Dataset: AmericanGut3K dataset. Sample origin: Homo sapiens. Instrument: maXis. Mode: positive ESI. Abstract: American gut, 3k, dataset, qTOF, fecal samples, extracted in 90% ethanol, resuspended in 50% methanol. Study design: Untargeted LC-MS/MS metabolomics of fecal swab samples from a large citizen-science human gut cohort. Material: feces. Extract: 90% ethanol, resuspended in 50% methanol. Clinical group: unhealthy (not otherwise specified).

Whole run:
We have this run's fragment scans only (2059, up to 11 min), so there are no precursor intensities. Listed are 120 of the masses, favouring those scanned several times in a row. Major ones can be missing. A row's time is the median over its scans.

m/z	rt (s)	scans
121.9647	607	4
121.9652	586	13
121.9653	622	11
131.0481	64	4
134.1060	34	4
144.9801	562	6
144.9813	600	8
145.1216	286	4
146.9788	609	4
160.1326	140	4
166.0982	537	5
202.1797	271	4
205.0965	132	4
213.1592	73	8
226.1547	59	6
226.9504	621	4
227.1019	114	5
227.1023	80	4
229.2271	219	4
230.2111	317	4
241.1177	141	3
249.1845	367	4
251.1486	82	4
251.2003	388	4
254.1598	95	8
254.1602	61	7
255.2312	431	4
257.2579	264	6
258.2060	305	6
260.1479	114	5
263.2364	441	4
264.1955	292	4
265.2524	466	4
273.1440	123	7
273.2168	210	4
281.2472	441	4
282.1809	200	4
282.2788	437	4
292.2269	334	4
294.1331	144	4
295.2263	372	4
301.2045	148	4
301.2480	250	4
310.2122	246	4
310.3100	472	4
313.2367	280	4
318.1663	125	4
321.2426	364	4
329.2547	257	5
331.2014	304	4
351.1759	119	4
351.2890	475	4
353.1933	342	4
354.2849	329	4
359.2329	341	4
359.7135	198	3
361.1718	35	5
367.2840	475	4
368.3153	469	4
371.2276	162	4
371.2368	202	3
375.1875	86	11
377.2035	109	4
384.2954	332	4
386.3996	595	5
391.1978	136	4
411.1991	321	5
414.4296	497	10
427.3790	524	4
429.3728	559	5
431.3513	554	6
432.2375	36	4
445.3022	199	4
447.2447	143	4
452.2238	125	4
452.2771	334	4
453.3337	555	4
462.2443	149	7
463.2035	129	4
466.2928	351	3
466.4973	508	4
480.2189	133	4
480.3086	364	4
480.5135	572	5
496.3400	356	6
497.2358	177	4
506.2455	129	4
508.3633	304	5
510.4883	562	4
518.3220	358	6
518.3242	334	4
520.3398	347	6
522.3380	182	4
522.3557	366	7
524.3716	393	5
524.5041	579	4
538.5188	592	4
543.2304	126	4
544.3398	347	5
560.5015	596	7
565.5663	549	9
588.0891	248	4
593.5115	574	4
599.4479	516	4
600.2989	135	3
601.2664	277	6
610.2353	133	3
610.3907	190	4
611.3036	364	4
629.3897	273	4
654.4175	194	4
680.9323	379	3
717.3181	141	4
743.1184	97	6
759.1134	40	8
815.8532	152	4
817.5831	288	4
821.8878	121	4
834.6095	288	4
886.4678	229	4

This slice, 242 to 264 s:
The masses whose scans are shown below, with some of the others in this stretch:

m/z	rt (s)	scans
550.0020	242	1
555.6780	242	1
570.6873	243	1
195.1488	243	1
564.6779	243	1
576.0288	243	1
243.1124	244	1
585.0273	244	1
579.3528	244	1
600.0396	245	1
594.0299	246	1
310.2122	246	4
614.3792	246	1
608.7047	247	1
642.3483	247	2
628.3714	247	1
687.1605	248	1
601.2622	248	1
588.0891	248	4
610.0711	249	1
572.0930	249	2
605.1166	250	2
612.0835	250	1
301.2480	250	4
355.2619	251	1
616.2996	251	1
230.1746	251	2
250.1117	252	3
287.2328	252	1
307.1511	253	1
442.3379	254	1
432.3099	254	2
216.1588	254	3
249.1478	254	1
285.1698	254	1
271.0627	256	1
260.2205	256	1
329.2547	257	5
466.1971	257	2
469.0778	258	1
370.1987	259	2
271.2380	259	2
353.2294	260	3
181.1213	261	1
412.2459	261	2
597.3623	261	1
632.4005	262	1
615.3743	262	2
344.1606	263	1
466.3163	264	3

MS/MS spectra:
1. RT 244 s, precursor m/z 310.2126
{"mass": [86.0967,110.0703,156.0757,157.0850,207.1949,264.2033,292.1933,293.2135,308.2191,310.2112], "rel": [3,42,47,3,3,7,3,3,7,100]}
Small ions: 157.0850 C8H13O3+, 156.0757 C6H10N3O2+, 110.0703 C5H8N3+, 86.0967 C5H12N+. Often a marker: 110.0703 (histidine immonium); isomers are possible. Ranked ion formulas (unconfirmed): C16H28N3O3+, score 0.38. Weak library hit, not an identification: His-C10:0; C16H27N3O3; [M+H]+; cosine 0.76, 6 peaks.

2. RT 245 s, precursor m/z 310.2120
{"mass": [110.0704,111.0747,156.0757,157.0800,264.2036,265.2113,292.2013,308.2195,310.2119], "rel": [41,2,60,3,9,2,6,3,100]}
Neutral formula C16H27N3O3 ([M+H]+); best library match C10:0 N-Acyl Histidine, SMILES CCCCCCCCCC(=O)NC(Cc1c[nH]cn1)C(=O)O. The isomer His-C10:0 (CCCCCCCCCC(=O)NC(Cc1ncc[nH]1)C(=O)O) fits about as well.
Assigned peaks: 110.0704 = C5H8N3+ | 156.0757 = C6H10N3O2+ (C10H18O lost) | 292.2013 = C16H26N3O2+ (H2O lost) | 310.2119 = C16H28N3O3+ precursor

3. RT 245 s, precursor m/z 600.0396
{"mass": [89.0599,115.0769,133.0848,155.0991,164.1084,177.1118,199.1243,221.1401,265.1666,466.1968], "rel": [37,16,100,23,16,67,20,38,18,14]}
Small ions: 89.0599 C4H9O2+. Often a marker: 89.0599 (polyethylene glycol unit); isomers are possible.

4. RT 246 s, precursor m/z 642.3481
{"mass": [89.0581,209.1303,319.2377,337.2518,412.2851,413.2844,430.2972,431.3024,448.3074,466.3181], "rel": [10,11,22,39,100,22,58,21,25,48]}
Tentative composition C32H52NO12+. A better scan would help confirm this.

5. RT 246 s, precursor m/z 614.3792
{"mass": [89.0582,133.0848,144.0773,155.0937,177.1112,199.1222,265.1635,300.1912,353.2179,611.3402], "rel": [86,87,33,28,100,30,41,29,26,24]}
Tentative composition C32H57NO8P+. A better scan would help confirm this.
Assigned peaks: 300.1912 = C12H31NO5P+ | 353.2179 = C19H31NO5+•

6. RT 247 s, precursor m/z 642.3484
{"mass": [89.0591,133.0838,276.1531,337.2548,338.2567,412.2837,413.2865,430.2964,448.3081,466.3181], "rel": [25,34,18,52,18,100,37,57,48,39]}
Tentative composition C32H52NO12+. A better scan would help confirm this.

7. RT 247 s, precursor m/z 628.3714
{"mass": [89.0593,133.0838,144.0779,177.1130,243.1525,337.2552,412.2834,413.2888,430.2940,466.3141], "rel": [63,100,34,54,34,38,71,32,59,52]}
The ion is C32H54NO11+. A better scan would help confirm this.

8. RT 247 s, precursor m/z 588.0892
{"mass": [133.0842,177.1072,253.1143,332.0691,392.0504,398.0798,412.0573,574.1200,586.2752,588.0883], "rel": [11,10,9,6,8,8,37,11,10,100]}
Likely celecoxib glucuronide, NS(=O)(=O)c1ccc(-n2nc(C(F)(F)F)cc2-c2ccc(C(=O)OC3OC(C(=O)O)C(O)C(O)C3O)cc2)cc1 or a close isomer (C23H20F3N3O10S, [M+H]+).
Assigned peaks: 133.0842 = C6H13O3+ | 588.0883 = C23H21F3N3O10S+ precursor

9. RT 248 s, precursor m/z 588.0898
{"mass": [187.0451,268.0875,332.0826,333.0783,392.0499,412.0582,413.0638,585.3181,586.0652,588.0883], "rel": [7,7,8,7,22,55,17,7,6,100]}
Likely celecoxib glucuronide, NS(=O)(=O)c1ccc(-n2nc(C(F)(F)F)cc2-c2ccc(C(=O)OC3OC(C(=O)O)C(O)C(O)C3O)cc2)cc1 or a close isomer (C23H20F3N3O10S, [M+H]+).
Assigned peaks: 187.0451 = C8H10FNOS+• | 588.0883 = C23H21F3N3O10S+ precursor

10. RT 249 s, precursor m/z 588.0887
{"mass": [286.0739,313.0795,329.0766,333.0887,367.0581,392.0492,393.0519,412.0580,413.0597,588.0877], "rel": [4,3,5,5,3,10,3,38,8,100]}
Likely celecoxib glucuronide, NS(=O)(=O)c1ccc(-n2nc(C(F)(F)F)cc2-c2ccc(C(=O)OC3OC(C(=O)O)C(O)C(O)C3O)cc2)cc1 or a close isomer (C23H20F3N3O10S, [M+H]+).

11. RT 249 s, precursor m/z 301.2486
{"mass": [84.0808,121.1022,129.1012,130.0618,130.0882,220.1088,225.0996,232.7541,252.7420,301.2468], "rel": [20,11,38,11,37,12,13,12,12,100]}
Tentative composition C16H33N2O3+.

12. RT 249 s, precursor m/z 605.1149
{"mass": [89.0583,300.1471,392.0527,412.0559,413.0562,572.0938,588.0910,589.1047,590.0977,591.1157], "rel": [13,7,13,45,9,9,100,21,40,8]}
Appears at about the same time as scan 8, and together they fit one molecule, C23H20F3N3O10S, as [M+H]+ there and [M+NH4]+ here. So this ion is probably C23H24F3N4O10S+.

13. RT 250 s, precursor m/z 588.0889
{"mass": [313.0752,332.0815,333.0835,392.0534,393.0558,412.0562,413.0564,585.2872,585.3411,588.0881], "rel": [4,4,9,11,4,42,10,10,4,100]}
Likely celecoxib glucuronide, NS(=O)(=O)c1ccc(-n2nc(C(F)(F)F)cc2-c2ccc(C(=O)OC3OC(C(=O)O)C(O)C(O)C3O)cc2)cc1 or a close isomer (C23H20F3N3O10S, [M+H]+).

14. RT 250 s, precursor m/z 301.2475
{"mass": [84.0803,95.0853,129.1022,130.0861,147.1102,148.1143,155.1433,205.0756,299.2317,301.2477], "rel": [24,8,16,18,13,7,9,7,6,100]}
Likely C10:0 N-Acyl Lysine, CCCCCCCCCC(=O)NCCCCC(N)C(=O)O or a close isomer (C16H32N2O3, [M+H]+).

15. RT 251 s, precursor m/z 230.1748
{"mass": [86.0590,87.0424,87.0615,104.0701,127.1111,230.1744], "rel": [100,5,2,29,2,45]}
Ion C12H24NO3+, likely [M+H]+ of C12H23NO3; structure open. Likely class: Carboxylic acids and derivatives.
Chance of each structure for C12H23NO3 [M+H]+: GABA-C8:0, CCCCCCCC(=O)NCCCC(=O)O (0.23) | Gly-C10:0, CCCCCCCCCC(=O)NCC(=O)O (0.04) | something else (0.73)
Assigned peaks: 86.0590 = C4H8NO+ (C8H16O2 lost) | 104.0701 = C4H10NO2+ (C8H14O lost) | 230.1744 = C12H24NO3+ precursor

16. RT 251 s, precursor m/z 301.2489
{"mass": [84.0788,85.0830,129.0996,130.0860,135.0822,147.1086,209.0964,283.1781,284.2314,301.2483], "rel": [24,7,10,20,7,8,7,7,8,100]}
Tentative composition C16H33N2O3+.

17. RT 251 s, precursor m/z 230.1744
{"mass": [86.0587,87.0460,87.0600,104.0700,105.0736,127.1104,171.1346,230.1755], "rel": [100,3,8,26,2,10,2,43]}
Ion C12H24NO3+, likely [M+H]+ of C12H23NO3; structure open. A better scan would help confirm this.
Assigned peaks: 86.0587 = C4H8NO+ (C8H16O2 lost) | 104.0700 = C4H10NO2+ (C8H14O lost) | 127.1104 = C8H15O+ (C4H9NO2 lost) | 230.1755 = C12H24NO3+ precursor

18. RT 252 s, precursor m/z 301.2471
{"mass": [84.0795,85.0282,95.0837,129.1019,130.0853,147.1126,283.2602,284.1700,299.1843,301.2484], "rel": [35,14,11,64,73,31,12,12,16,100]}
[M+H]+ of C16H32N2O3; a weak lead is Lys-C10:0, CCCCCCCCCC(=O)NC(CCCCN)C(=O)O or something close to it. Likely class: Carboxylic acids and derivatives. A better scan would help confirm this.
Chance of each structure for C16H32N2O3 [M+H]+: Lys-C10:0, CCCCCCCCCC(=O)NC(CCCCN)C(=O)O (0.18) | C10:0 N-Acyl Lysine, CCCCCCCCCC(=O)NCCCCC(N)C(=O)O (0.06) | something else (0.76)
Assigned peaks: 84.0795 = C5H10N+ | 85.0282 = C4H5O2+ | 129.1019 = C6H13N2O+ (C10H20O2 lost) | 130.0853 = C6H12NO2+ (C10H21NO lost) | 147.1126 = C6H15N2O2+ (C10H18O lost) | 301.2484 = C16H33N2O3+ precursor

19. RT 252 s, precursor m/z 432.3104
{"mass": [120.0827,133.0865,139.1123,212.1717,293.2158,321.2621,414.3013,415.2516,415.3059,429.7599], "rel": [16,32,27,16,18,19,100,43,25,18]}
Tentative composition C26H42NO4+.

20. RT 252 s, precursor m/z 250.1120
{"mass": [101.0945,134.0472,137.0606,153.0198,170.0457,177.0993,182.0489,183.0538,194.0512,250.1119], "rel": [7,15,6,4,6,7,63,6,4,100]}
Ion C11H16N5S+, likely [M+H]+ of C11H15N5S; structure open. A better scan would help confirm this.
Chance of each structure for C11H15N5S [M+H]+: N-(3-methylbut-2-enyl)-2-methylsulfanyl-7H-purin-6-amine, CSc1nc(NCC=C(C)C)c2[nH]cnc2n1 (0.17) | something else (0.83)
Assigned peaks: 177.0993 = C8H11N5+• | 182.0489 = C6H8N5S+ (C5H8 lost) | 250.1119 = C11H16N5S+ precursor

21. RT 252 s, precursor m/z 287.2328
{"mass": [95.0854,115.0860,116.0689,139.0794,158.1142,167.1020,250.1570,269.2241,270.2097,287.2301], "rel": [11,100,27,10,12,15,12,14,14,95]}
Ion C15H31N2O3+, likely [M+H]+ of C15H30N2O3; structure open. Likely class: Carboxylic acids and derivatives.
Chance of each structure for C15H30N2O3 [M+H]+: Ornithine-C10:0, CCCCCCCCCC(=O)NC(CCCN)C(=O)O (in silico) (0.09) | CCCCCCCCCC(=O)NCCCC(N)C(=O)O (in silico) (0.03) | something else (0.88)
Assigned peaks: 95.0854 = C7H11+ (C8H20N2O3 lost) | 115.0860 = C5H11N2O+ (C10H20O2 lost) | 287.2301 = C15H31N2O3+ precursor

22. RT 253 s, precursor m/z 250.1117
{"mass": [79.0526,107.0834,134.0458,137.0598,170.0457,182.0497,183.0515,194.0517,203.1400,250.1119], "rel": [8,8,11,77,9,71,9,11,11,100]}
Tentative composition C11H16N5S+. A better scan would help confirm this.

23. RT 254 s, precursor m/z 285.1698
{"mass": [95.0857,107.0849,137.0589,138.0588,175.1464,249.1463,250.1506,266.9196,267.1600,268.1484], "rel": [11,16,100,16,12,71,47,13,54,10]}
[M+H]+ of C15H24O5; best candidate, uncertain: Dihydroartemisinin, CC1CCC2C(C)C(O)OC3OC4(C)CCC1C32OO4.
Chance of each structure for C15H24O5 [M+H]+: Dihydroartemisinin, CC1CCC2C(C)C(O)OC3OC4(C)CCC1C32OO4 (0.58) | CC1C(=O)OC2C1CCC(C)(O)C1CCC(C)(O1)C2O (0.06) | CC(C)C1C2OC(=O)C1C1(O)CCC(C)(O)C1(C)C2O (0.03) | something else (0.33)
Assigned peaks: 95.0857 = C7H11+ (C8H14O5 lost) | 107.0849 = C8H11+ (C7H14O5 lost) | 137.0589 = C8H9O2+ (C7H16O3 lost) | 175.1464 = C13H19+ (C2H6O5 lost) | 249.1463 = C15H21O3+ (2 H2O lost)

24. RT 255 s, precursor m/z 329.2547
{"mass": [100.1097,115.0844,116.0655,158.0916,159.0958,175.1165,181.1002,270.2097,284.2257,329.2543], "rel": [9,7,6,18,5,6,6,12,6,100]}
Tentative composition C16H33N4O3+.

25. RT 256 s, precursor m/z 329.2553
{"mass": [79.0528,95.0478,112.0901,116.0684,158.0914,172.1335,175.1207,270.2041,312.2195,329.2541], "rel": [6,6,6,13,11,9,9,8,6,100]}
Tentative composition C16H33N4O3+. A better scan would help confirm this.

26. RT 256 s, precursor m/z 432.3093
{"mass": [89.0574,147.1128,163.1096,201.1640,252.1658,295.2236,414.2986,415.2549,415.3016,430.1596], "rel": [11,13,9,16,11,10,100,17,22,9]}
The ion is C26H42NO4+.
Assigned peaks: 295.2236 = C18H31O3+ (C8H11NO lost) | 414.2986 = C26H40NO3+ (H2O lost)

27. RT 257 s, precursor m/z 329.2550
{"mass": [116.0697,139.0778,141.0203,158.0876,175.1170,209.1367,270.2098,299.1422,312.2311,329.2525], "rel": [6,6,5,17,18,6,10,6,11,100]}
Tentative composition C16H33N4O3+.

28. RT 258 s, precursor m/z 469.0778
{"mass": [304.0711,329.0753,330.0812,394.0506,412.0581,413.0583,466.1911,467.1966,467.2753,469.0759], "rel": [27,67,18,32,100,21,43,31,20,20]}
Not annotated.

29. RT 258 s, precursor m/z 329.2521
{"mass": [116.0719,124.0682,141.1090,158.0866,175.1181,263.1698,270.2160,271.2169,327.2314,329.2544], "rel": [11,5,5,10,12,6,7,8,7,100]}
Unassigned.

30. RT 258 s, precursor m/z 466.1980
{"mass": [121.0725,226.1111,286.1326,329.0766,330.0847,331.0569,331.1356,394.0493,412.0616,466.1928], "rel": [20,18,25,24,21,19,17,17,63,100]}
Mass differences fit C6H12O6 to 286.1326.

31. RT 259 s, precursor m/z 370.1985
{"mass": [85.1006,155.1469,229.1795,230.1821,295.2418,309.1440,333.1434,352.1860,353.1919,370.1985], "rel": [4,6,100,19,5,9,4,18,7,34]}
Lipid: LPE 10:0 (C15H32NO7P, [M+H]+).
Assigned peaks: 85.1006 = C6H13+ | 229.1795 = C13H25O3+ (C2H8NO4P lost) | 309.1440 = C13H26O6P+ (C2H7NO lost) | 352.1860 = C15H31NO6P+ (H2O lost) | 370.1985 = C15H33NO7P+ precursor

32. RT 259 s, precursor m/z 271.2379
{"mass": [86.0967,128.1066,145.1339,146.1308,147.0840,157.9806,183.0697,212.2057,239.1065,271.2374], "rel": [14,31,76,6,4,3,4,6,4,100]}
Tentative composition C15H31N2O2+. A better scan would help confirm this.

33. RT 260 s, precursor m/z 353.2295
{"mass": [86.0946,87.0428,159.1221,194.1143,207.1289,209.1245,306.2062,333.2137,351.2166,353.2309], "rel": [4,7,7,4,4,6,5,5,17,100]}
Unknown.

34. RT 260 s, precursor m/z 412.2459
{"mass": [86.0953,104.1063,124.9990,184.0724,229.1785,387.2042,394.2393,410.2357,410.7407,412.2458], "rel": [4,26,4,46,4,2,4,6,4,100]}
Lipid: LPC 10:0 (C18H38NO7P, [M+H]+). Branching and the place of the chain on the backbone are not determined.
Assigned peaks: 86.0953 = C5H12N+ | 104.1063 = C5H14NO+ | 124.9990 = C2H6O4P+ | 184.0724 = C5H15NO4P+ | 229.1785 = C13H25O3+ (C5H14NO4P lost) | 412.2458 = C18H39NO7P+ precursor

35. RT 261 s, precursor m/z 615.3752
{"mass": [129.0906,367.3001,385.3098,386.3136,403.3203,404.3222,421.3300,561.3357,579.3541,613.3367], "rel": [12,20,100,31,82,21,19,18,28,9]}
Tentative composition C32H55O11+. A better scan would help confirm this.

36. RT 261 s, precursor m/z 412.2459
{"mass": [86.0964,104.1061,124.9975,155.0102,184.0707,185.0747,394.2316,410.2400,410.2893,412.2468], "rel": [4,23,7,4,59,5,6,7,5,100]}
Small ions: 104.1061 C5H14NO+, 86.0964 C5H12N+. Often a marker: 104.1061 (choline); isomers are possible.

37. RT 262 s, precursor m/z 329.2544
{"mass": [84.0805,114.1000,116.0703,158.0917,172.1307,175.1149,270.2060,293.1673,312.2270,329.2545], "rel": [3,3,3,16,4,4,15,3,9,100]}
Ion C16H33N4O3+, likely [M+H]+ of C16H32N4O3; structure open. Likely class: Carboxylic acids and derivatives.
Chance of each structure for C16H32N4O3 [M+H]+: C10:0 N-Acyl Arginine, CCCCCCCCCC(=O)NC(CCCNC(=N)N)C(=O)O (in silico) (0.12) | something else (0.88)
Assigned peaks: 84.0805 = C5H10N+ | 116.0703 = C5H10NO2+ | 158.0917 = C6H12N3O2+ (C10H21NO lost) | 270.2060 = C15H28NO3+ (CH5N3 lost) | 312.2270 = C16H30N3O3+ (NH3 lost) | 329.2545 = C16H33N4O3+ precursor

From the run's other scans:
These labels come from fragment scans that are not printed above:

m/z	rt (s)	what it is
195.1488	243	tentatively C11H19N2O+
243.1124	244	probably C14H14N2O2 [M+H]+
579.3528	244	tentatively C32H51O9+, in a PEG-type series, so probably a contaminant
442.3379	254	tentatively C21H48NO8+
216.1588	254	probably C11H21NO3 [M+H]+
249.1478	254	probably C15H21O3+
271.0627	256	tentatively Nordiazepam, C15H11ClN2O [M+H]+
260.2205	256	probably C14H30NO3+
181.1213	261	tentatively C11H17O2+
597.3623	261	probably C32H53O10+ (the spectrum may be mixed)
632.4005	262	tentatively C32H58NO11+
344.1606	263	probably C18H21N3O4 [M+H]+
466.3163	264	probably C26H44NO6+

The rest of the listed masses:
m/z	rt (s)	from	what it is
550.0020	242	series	likely a PEG-type polymer or detergent, one of a series with steps of C2H4O
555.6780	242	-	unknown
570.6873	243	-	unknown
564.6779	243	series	likely a PEG-type polymer or detergent, one of a series with steps of C2H4O
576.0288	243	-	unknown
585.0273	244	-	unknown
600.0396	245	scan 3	unknown
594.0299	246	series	likely a PEG-type polymer or detergent, one of a series with steps of C2H4O
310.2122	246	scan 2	putatively C10:0 N-Acyl Histidine or an isomer, C16H27N3O3 [M+H]+
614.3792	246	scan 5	tentatively C32H57NO8P+
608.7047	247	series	likely a PEG-type polymer or detergent, one of a series with steps of C2H4O
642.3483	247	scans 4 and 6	tentatively C32H52NO12+
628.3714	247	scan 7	probably C32H54NO11+
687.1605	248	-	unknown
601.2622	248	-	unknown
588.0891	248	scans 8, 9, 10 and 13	likely celecoxib glucuronide or an isomer, C23H20F3N3O10S [M+H]+
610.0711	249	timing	probably [M+Na]+ of the molecule that gives 588.0891 (likely celecoxib glucuronide or an isomer)
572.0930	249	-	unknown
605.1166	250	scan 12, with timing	probably [M+NH4]+ of the molecule that gives 588.0891 (likely celecoxib glucuronide or an isomer)
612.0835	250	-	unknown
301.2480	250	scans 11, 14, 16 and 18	likely C10:0 N-Acyl Lysine or an isomer, C16H32N2O3 [M+H]+
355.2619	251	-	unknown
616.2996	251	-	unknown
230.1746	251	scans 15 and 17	probably C12H23NO3 [M+H]+
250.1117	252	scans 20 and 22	probably C11H15N5S [M+H]+
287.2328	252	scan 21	probably C15H30N2O3 [M+H]+
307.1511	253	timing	probably [M+Na]+ of the molecule that gives 285.1698 (tentatively Dihydroartemisinin)
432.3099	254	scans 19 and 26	tentatively C26H42NO4+
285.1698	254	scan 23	tentatively Dihydroartemisinin, C15H24O5 [M+H]+
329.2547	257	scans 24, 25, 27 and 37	probably C16H32N4O3 [M+H]+
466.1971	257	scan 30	unknown
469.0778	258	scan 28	unknown
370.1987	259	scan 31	LPE 10:0, C15H32NO7P [M+H]+
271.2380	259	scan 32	tentatively C15H31N2O2+
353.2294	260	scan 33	unknown
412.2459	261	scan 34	LPC 10:0, C18H38NO7P [M+H]+
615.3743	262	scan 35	tentatively C32H55O11+

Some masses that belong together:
- At 248 s, 3 masses probably come from one molecule, likely celecoxib glucuronide or an isomer (C23H20F3N3O10S): 588.0891 [M+H]+, 610.0711 [M+Na]+ and 605.1166 [M+NH4]+.
- At 254 s, 2 masses probably come from one molecule, tentatively Dihydroartemisinin (C15H24O5): 285.1698 [M+H]+ and 307.1511 [M+Na]+.